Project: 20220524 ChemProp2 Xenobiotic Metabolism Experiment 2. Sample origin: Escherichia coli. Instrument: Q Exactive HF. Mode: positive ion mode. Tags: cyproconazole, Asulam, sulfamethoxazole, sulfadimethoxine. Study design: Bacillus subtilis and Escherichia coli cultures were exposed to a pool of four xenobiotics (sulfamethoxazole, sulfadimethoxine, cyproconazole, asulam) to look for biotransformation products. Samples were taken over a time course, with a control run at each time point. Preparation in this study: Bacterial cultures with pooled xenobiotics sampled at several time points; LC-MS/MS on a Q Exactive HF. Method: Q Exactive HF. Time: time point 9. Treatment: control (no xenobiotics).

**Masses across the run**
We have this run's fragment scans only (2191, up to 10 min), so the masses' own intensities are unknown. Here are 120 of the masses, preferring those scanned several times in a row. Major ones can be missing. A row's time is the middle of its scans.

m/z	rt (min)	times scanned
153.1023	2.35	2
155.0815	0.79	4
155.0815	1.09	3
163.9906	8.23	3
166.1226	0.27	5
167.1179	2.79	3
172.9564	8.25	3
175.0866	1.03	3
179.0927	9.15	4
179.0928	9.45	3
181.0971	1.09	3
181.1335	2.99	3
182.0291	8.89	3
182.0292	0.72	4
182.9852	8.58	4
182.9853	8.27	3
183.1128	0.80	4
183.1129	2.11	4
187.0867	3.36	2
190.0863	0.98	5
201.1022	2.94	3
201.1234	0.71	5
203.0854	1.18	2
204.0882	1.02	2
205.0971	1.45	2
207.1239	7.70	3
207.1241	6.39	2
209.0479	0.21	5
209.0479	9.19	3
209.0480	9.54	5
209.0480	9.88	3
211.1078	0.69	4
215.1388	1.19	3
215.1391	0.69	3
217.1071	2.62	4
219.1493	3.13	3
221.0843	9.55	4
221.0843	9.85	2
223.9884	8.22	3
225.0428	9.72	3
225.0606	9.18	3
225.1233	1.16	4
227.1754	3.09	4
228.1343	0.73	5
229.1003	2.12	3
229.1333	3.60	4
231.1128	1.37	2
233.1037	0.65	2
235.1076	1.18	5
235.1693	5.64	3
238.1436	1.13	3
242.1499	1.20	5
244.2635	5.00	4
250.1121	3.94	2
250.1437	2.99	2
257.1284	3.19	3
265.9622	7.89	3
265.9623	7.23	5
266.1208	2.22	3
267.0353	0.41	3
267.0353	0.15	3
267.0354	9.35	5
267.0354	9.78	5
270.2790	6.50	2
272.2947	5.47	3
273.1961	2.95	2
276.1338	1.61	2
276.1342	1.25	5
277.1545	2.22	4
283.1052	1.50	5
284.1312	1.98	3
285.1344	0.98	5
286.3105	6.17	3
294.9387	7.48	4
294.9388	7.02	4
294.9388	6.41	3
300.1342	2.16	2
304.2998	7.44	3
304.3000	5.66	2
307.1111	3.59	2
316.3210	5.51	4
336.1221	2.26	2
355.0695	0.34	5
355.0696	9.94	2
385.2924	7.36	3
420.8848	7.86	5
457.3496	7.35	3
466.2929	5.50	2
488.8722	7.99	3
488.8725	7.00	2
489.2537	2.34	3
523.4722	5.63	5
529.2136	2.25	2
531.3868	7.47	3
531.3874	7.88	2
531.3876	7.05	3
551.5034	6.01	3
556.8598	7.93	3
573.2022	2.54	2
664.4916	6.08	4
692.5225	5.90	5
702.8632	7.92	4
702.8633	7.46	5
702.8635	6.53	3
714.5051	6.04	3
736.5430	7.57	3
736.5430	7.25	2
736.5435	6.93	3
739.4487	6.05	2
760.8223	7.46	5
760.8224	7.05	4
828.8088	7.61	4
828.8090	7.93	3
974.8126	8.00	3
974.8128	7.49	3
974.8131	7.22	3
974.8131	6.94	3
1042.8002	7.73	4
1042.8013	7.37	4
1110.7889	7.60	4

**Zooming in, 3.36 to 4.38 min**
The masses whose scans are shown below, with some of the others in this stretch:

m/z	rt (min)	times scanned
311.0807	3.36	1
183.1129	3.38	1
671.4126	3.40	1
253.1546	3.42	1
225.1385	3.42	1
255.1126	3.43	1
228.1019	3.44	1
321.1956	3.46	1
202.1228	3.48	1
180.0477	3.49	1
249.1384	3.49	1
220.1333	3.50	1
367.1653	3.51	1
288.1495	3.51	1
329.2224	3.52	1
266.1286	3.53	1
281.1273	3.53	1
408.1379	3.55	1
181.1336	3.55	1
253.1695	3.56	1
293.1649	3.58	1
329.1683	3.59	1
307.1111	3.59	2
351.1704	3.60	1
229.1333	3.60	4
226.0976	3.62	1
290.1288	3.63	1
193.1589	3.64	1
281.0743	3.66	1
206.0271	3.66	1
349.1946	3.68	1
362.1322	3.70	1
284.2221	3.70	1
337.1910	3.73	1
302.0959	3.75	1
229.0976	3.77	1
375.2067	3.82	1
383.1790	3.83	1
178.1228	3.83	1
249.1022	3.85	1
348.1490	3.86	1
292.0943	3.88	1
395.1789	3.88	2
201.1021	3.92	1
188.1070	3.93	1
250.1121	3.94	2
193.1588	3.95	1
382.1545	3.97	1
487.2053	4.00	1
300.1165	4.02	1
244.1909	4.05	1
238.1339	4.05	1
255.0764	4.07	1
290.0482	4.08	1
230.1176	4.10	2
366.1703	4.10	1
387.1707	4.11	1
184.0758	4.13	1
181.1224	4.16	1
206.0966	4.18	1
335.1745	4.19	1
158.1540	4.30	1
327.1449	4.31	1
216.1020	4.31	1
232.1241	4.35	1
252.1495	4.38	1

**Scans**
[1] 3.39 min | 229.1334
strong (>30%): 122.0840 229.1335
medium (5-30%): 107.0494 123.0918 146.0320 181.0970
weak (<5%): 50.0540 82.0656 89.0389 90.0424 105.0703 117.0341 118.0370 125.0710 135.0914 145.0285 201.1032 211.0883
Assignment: Likely formula C14H16N2O ([M+H]+, ion C14H17N2O+). Confidence 0.95.
Fragment ions: 229.1335 precursor; 135.0914 C8H11N2+; 125.0710 C6H9N2O+; 123.0918 C7H11N2+; 122.0840 C7H10N2+•; 107.0494 C7H7O+; 105.0703 C8H9+; 82.0656 C5H8N+

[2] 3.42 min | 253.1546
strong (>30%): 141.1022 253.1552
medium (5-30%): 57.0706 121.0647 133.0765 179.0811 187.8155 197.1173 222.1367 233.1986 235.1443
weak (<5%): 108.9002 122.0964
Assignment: Likely formula C13H20N2O3 ([M+H]+, ion C13H21N2O3+). Confidence 0.87.
Fragment ions: 253.1552 precursor; 235.1443 C13H19N2O2+; 222.1367 C12H18N2O2+•; 197.1173 C11H17O3+; 179.0811 C9H11N2O2+; 141.1022 C7H13N2O+; 133.0765 C8H9N2+; 122.0964 C8H12N+; 121.0647 C8H9O+; 57.0706 C4H9+
Ranked candidates for C13H20N2O3 [M+H]+: CC(C)(C)c1cc(NC(=O)C2CCOCC2)no1 (in silico) 0.15; CC1C(=O)N(c2cc(C(C)(C)C)on2)C(O)C1C 0.06; other 0.79

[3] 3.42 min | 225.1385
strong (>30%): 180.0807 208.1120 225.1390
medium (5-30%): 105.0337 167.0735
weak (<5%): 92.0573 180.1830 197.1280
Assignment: Likely formula C15H16N2 ([M+H]+, ion C15H17N2+). Confidence 0.99. Likely class: Indoles and derivatives.
Fragment ions: 225.1390 precursor; 208.1120 C15H14N+; 180.0807 C13H10N+
Ranked candidates for C15H16N2 [M+H]+: 3-carbazol-9-ylpropan-1-amine, NCCCn1c2ccccc2c2ccccc21 0.06; 3-(9H-carbazol-1-yl)propan-1-amine, NCCCc1cccc2c1[nH]c1ccccc12 (in silico) 0.04; 3-(9H-carbazol-2-yl)propan-1-amine, NCCCc1ccc2c(c1)[nH]c1ccccc12 (in silico) 0.03; other 0.87

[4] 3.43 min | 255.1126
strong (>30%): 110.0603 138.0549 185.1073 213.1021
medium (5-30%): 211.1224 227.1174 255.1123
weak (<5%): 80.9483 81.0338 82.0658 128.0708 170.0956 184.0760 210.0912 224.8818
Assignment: Ion formula C15H15N2O2+; adduct and structure open. Confidence 0.99.
Fragment ions: 255.1123 precursor; 227.1174 C14H15N2O+; 213.1021 C13H13N2O+; 211.1224 C14H15N2+; 210.0912 C14H12NO+; 185.1073 C12H13N2+; 138.0549 C7H8NO2+; 110.0603 C6H8NO+
Ranked candidates for C15H14N2O2 [M+H]+: 3-[2-(1H-indol-3-yl)-2-oxoethylidene]piperidin-2-one, O=C1NCCCC1=CC(=O)c1c[nH]c2ccccc12 0.25; other 0.75

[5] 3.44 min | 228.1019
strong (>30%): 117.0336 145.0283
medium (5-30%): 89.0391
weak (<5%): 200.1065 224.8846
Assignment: Ion formula C14H14NO2+; adduct and structure open. Confidence 1.00.
Fragment ions: 145.0283 C9H5O2+; 117.0336 C8H5O+; 89.0391 C7H5+

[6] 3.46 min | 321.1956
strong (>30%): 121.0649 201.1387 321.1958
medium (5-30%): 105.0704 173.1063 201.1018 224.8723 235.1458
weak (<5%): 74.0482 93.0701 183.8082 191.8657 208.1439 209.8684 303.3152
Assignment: Ion formula C21H25N2O+; adduct and structure open. Confidence 0.99.
Fragment ions: 321.1958 precursor; 201.1387 C13H17N2+; 201.1018 C12H13N2O+; 121.0649 C8H9O+; 105.0704 C8H9+; 93.0701 C7H9+

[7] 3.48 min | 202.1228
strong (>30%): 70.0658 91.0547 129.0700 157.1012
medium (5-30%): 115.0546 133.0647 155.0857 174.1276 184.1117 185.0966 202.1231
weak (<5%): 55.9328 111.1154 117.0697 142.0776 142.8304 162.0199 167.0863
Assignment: Ion formula C13H16NO+; adduct and structure open. Confidence 1.00.
Fragment ions: 202.1231 precursor; 185.0966 C13H13O+; 184.1117 C13H14N+; 174.1276 C12H16N+; 157.1012 C12H13+; 155.0857 C12H11+; 133.0647 C9H9O+; 129.0700 C10H9+; 115.0546 C9H7+; 91.0547 C7H7+; 70.0658 C4H8N+

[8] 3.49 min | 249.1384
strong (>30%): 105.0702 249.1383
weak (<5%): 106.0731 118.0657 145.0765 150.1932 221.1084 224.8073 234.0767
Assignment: Ion formula C17H17N2+; adduct and structure open. Confidence 1.00.
Fragment ions: 249.1383 precursor; 118.0657 C8H8N+; 105.0702 C8H9+

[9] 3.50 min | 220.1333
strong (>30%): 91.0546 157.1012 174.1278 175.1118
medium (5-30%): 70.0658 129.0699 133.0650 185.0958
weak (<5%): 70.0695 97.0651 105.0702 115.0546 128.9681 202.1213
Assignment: Likely formula C13H17NO2 ([M+H]+, ion C13H18NO2+). Confidence 0.91.
Fragment ions: 185.0958 C13H13O+; 175.1118 C12H15O+; 174.1278 C12H16N+; 157.1012 C12H13+; 133.0650 C9H9O+; 129.0699 C10H9+; 91.0546 C7H7+; 70.0658 C4H8N+

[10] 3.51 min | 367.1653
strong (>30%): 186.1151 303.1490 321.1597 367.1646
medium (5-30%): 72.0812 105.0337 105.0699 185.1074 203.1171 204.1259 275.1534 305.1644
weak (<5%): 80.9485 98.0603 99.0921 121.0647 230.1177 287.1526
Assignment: Likely formula C21H22N2O4 ([M+H]+, ion C21H23N2O4+). Confidence 0.70.
Fragment ions: 367.1646 precursor; 321.1597 C20H21N2O2+; 305.1644 C20H21N2O+; 303.1490 C20H19N2O+; 230.1177 C14H16NO2+; 204.1259 C12H16N2O+•; 203.1171 C12H15N2O+; 186.1151 C12H14N2+•; 185.1074 C12H13N2+; 121.0647 C8H9O+; 105.0699 C8H9+; 105.0337 C7H5O+; 99.0921 C5H11N2+; 98.0603 C5H8NO+; 72.0812 C4H10N+

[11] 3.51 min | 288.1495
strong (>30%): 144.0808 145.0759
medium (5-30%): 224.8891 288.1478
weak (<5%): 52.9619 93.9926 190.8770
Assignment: Likely formula C19H17N3 ([M+H]+, ion C19H18N3+). Confidence 0.91.
Fragment ions: 288.1478 precursor; 145.0759 C9H9N2+; 144.0808 C10H10N+

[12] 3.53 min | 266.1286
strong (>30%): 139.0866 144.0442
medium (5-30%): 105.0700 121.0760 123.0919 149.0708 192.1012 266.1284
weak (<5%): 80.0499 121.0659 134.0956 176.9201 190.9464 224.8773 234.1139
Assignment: Likely formula C16H15N3O ([M+H]+, ion C16H16N3O+). Confidence 0.97. Likely class: Indoles and derivatives.
Fragment ions: 266.1284 precursor; 149.0708 C8H9N2O+; 144.0442 C9H6NO+; 139.0866 C7H11N2O+; 123.0919 C7H11N2+; 121.0760 C7H9N2+; 105.0700 C8H9+

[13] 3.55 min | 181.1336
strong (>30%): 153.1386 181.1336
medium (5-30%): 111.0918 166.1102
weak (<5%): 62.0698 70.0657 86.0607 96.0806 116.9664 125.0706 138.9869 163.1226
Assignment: Ion formula C10H17N2O+; adduct and structure open. Confidence 0.99.
Fragment ions: 181.1336 precursor; 166.1102 C9H14N2O+•; 163.1226 C10H15N2+; 153.1386 C9H17N2+; 125.0706 C6H9N2O+; 111.0918 C6H11N2+; 96.0806 C6H10N+; 86.0607 C4H8NO+; 70.0657 C4H8N+
Ranked candidates for C10H16N2O [M+H]+: 3,6-di(propan-2-yl)-1H-pyrazin-2-one, CC(C)c1cnc(C(C)C)c(=O)[nH]1 0.35; other 0.65

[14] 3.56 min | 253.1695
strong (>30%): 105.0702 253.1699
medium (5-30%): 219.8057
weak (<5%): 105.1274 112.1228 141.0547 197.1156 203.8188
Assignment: Ion formula probably C17H21N2+. Confidence 0.74.
Fragment ions: 253.1699 precursor; 105.0702 C8H9+

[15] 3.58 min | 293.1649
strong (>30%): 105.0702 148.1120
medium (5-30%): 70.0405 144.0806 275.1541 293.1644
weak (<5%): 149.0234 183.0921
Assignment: Ion formula C19H21N2O+; adduct and structure open. Confidence 1.00. Likely class: Indoles and derivatives.
Fragment ions: 293.1644 precursor; 275.1541 C19H19N2+; 148.1120 C10H14N+; 144.0806 C10H10N+; 105.0702 C8H9+

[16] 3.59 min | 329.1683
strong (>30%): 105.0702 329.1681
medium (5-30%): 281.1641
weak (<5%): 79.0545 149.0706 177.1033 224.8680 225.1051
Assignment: Likely formula C19H24N2OS ([M+H]+, ion C19H25N2OS+). Confidence 0.82.
Fragment ions: 329.1681 precursor; 281.1641 C18H21N2O+; 105.0702 C8H9+

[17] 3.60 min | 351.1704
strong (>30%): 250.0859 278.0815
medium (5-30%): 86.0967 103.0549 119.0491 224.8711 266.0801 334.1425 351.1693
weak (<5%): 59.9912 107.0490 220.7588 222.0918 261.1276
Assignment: Likely formula C21H22N2O3 ([M+H]+, ion C21H23N2O3+). Confidence 0.82.
Fragment ions: 351.1693 precursor; 278.0815 C17H12NO3+; 250.0859 C16H12NO2+; 222.0918 C15H12NO+; 119.0491 C8H7O+; 103.0549 C8H7+; 86.0967 C5H12N+

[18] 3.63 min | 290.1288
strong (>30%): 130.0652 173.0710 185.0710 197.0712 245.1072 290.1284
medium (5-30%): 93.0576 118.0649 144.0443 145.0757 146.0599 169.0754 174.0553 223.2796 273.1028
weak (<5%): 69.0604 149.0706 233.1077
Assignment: Ion formula C18H16N3O+; adduct and structure open. Confidence 1.00.
Fragment ions: 290.1284 precursor; 273.1028 C18H13N2O+; 245.1072 C17H13N2+; 233.1077 C16H13N2+; 197.0712 C12H9N2O+; 185.0710 C11H9N2O+; 173.0710 C10H9N2O+; 169.0754 C11H9N2+; 149.0706 C8H9N2O+; 146.0599 C9H8NO+; 145.0757 C9H9N2+; 144.0443 C9H6NO+; 130.0652 C9H8N+; 118.0649 C8H8N+
Ranked candidates for C18H15N3O [M+H]+: 2,2-bis(1H-indol-3-yl)acetamide, NC(=O)C(c1c[nH]c2ccccc12)c1c[nH]c2ccccc12 0.13; O=C1CC2c3ccccc3NC2c2[nH]c3ccccc3c2N1 0.07; O=C(NCc1c[nH]c2ccccc12)c1cc2ccccc2[nH]1 (in silico) 0.05; 3-(1H-indol-3-ylmethyl)-1,3-dihydro-1,4-benzodiazepin-2-one, O=C1Nc2ccccc2C=NC1Cc1c[nH]c2ccccc12 0.04; other 0.71

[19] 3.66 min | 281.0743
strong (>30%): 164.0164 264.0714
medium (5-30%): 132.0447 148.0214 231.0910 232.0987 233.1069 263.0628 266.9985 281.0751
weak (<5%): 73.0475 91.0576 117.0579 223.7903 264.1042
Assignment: Likely formula C16H12N2OS ([M+H]+, ion C16H13N2OS+). Confidence 0.98.
Fragment ions: 281.0751 precursor; 264.0714 C16H12N2S+•; 233.1069 C16H13N2+; 231.0910 C16H11N2+; 164.0164 C8H6NOS+; 148.0214 C8H6NS+; 132.0447 C8H6NO+
Ranked candidates for C16H12N2OS [M+H]+: 3-(1H-indol-3-ylsulfinyl)-1H-indole, O=S(c1c[nH]c2ccccc12)c1c[nH]c2ccccc12 0.34; 2-(1H-indol-2-ylsulfinyl)-1H-indole, O=S(c1cc2ccccc2[nH]1)c1cc2ccccc2[nH]1 0.10; other 0.56

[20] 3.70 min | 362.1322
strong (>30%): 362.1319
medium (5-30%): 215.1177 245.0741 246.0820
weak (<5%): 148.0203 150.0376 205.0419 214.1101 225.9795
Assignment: Candidate ion formulas, none certain: C21H20N3OS+, score 0.86. The first would be C21H19N3OS as [M+H]+. If C21H20N3OS+: peaks explained: 245.0741 C13H13N2OS+, 215.1177 C13H15N2O+, 150.0376 C8H8NS+. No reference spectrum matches.

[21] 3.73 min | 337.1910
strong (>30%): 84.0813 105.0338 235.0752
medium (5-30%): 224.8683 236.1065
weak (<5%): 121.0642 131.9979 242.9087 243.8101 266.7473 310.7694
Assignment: Ion formula C21H25N2O2+; adduct and structure open. Confidence 0.99.
Fragment ions: 236.1065 C16H14NO+; 235.0752 C16H11O2+; 121.0642 C8H9O+; 105.0338 C7H5O+; 84.0813 C5H10N+

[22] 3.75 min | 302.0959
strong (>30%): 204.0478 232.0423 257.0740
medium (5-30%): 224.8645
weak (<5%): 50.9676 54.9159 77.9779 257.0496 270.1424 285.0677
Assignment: Best formula C15H15N3O2S as [M+H]+; not identified further.
Fragment ions: 257.0740 C14H13N2OS+; 232.0423 C12H10NO2S+; 204.0478 C11H10NOS+

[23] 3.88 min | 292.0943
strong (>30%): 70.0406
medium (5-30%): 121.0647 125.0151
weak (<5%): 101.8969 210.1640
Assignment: Ion formula C16H15NNaO3+; adduct and structure open. This ion alone may not settle the call. Confidence 0.97.
Fragment ions: 121.0647 C8H9O+

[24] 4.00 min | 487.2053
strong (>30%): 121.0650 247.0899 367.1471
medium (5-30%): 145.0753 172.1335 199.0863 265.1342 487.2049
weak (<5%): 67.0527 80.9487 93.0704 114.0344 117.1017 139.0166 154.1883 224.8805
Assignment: By mass alone: 172.1335 C9H18NO2+, 121.0650 C8H9O+. Candidate ion formulas, none certain: C29H31N2O3S+, score 0.42; C23H32N2NaO8+, score 0.38. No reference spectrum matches.

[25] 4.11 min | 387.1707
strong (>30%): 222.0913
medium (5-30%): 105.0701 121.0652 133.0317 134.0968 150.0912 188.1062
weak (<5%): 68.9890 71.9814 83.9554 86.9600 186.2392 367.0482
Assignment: By mass alone: 150.0912 C9H12NO+, 134.0968 C9H12N+, 121.0652 C8H9O+, 105.0701 C8H9+. Formula: undetermined. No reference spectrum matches.

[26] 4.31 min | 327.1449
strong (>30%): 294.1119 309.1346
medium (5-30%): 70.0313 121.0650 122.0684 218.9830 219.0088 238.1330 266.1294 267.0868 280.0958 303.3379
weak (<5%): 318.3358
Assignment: Ion formula probably C17H19N4O3+. Confidence 0.85.
Fragment ions: 309.1346 C17H17N4O2+; 294.1119 C16H14N4O2+•; 266.1294 C16H16N3O+; 121.0650 C8H9O+

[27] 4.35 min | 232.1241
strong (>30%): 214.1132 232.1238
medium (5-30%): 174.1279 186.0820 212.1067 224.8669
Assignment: Ion formula probably C14H16NO2+. What was isolated is the M+2 isotope of that ion.

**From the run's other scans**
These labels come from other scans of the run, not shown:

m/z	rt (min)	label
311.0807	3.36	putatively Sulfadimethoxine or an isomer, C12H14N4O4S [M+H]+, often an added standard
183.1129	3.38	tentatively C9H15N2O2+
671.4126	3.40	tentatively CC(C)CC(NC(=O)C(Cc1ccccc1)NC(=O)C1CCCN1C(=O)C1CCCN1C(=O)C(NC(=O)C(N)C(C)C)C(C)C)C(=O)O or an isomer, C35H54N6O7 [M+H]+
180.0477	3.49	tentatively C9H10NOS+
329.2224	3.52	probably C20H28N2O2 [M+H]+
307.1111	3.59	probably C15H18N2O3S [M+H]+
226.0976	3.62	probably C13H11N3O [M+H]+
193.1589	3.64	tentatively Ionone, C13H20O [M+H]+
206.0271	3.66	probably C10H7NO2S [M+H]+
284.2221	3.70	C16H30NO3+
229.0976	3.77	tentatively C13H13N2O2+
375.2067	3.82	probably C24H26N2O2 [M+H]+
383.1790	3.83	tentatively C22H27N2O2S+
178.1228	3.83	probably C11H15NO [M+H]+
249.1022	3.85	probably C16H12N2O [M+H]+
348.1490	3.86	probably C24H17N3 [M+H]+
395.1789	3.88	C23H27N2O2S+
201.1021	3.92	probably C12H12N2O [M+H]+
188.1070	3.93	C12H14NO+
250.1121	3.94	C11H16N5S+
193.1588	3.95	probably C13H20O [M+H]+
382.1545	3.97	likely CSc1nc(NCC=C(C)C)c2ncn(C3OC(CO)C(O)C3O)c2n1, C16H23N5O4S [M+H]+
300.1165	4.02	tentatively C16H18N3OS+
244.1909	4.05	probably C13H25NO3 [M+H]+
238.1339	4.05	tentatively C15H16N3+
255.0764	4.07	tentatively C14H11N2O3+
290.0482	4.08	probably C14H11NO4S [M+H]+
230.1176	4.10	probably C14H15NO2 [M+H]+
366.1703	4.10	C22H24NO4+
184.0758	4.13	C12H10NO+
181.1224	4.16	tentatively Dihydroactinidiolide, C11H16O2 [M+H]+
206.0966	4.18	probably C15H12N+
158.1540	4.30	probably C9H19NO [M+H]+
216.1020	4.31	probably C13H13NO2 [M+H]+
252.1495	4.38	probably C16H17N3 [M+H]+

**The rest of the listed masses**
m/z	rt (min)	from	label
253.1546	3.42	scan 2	probably C13H20N2O3 [M+H]+
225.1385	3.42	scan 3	probably C15H16N2 [M+H]+
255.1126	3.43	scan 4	C15H15N2O2+
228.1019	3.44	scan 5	C14H14NO2+
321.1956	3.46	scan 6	C21H25N2O+
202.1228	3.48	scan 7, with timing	probably [M+H-H2O]+ of the molecule that gives 220.1333 (C13H17NO2)
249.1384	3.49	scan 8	C17H17N2+
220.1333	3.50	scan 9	probably C13H17NO2 [M+H]+
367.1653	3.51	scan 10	probably C21H22N2O4 [M+H]+
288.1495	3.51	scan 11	probably C19H17N3 [M+H]+
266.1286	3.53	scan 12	probably C16H15N3O [M+H]+
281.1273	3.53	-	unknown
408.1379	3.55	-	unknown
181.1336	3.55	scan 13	C10H17N2O+
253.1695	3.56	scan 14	tentatively C17H21N2+
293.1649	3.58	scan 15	C19H21N2O+
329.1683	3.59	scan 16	probably C19H24N2OS [M+H]+
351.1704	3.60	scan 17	probably C21H22N2O3 [M+H]+
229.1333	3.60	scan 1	probably C14H16N2O [M+H]+
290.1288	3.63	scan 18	C18H16N3O+
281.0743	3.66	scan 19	probably C16H12N2OS [M+H]+
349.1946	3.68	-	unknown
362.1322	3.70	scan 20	unknown
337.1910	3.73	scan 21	C21H25N2O2+
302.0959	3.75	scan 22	probably C15H15N3O2S [M+H]+
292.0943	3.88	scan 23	probably C16H15NNaO3+
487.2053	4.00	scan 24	unknown
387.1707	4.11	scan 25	unknown
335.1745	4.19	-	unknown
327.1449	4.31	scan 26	tentatively C17H19N4O3+
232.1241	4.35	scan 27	perhaps an isotope peak of C14H16NO2+

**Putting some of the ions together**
- At 3.50 min, 2 masses probably come from one molecule, C13H17NO2: 220.1333 [M+H]+ and 202.1228 [M+H-H2O]+.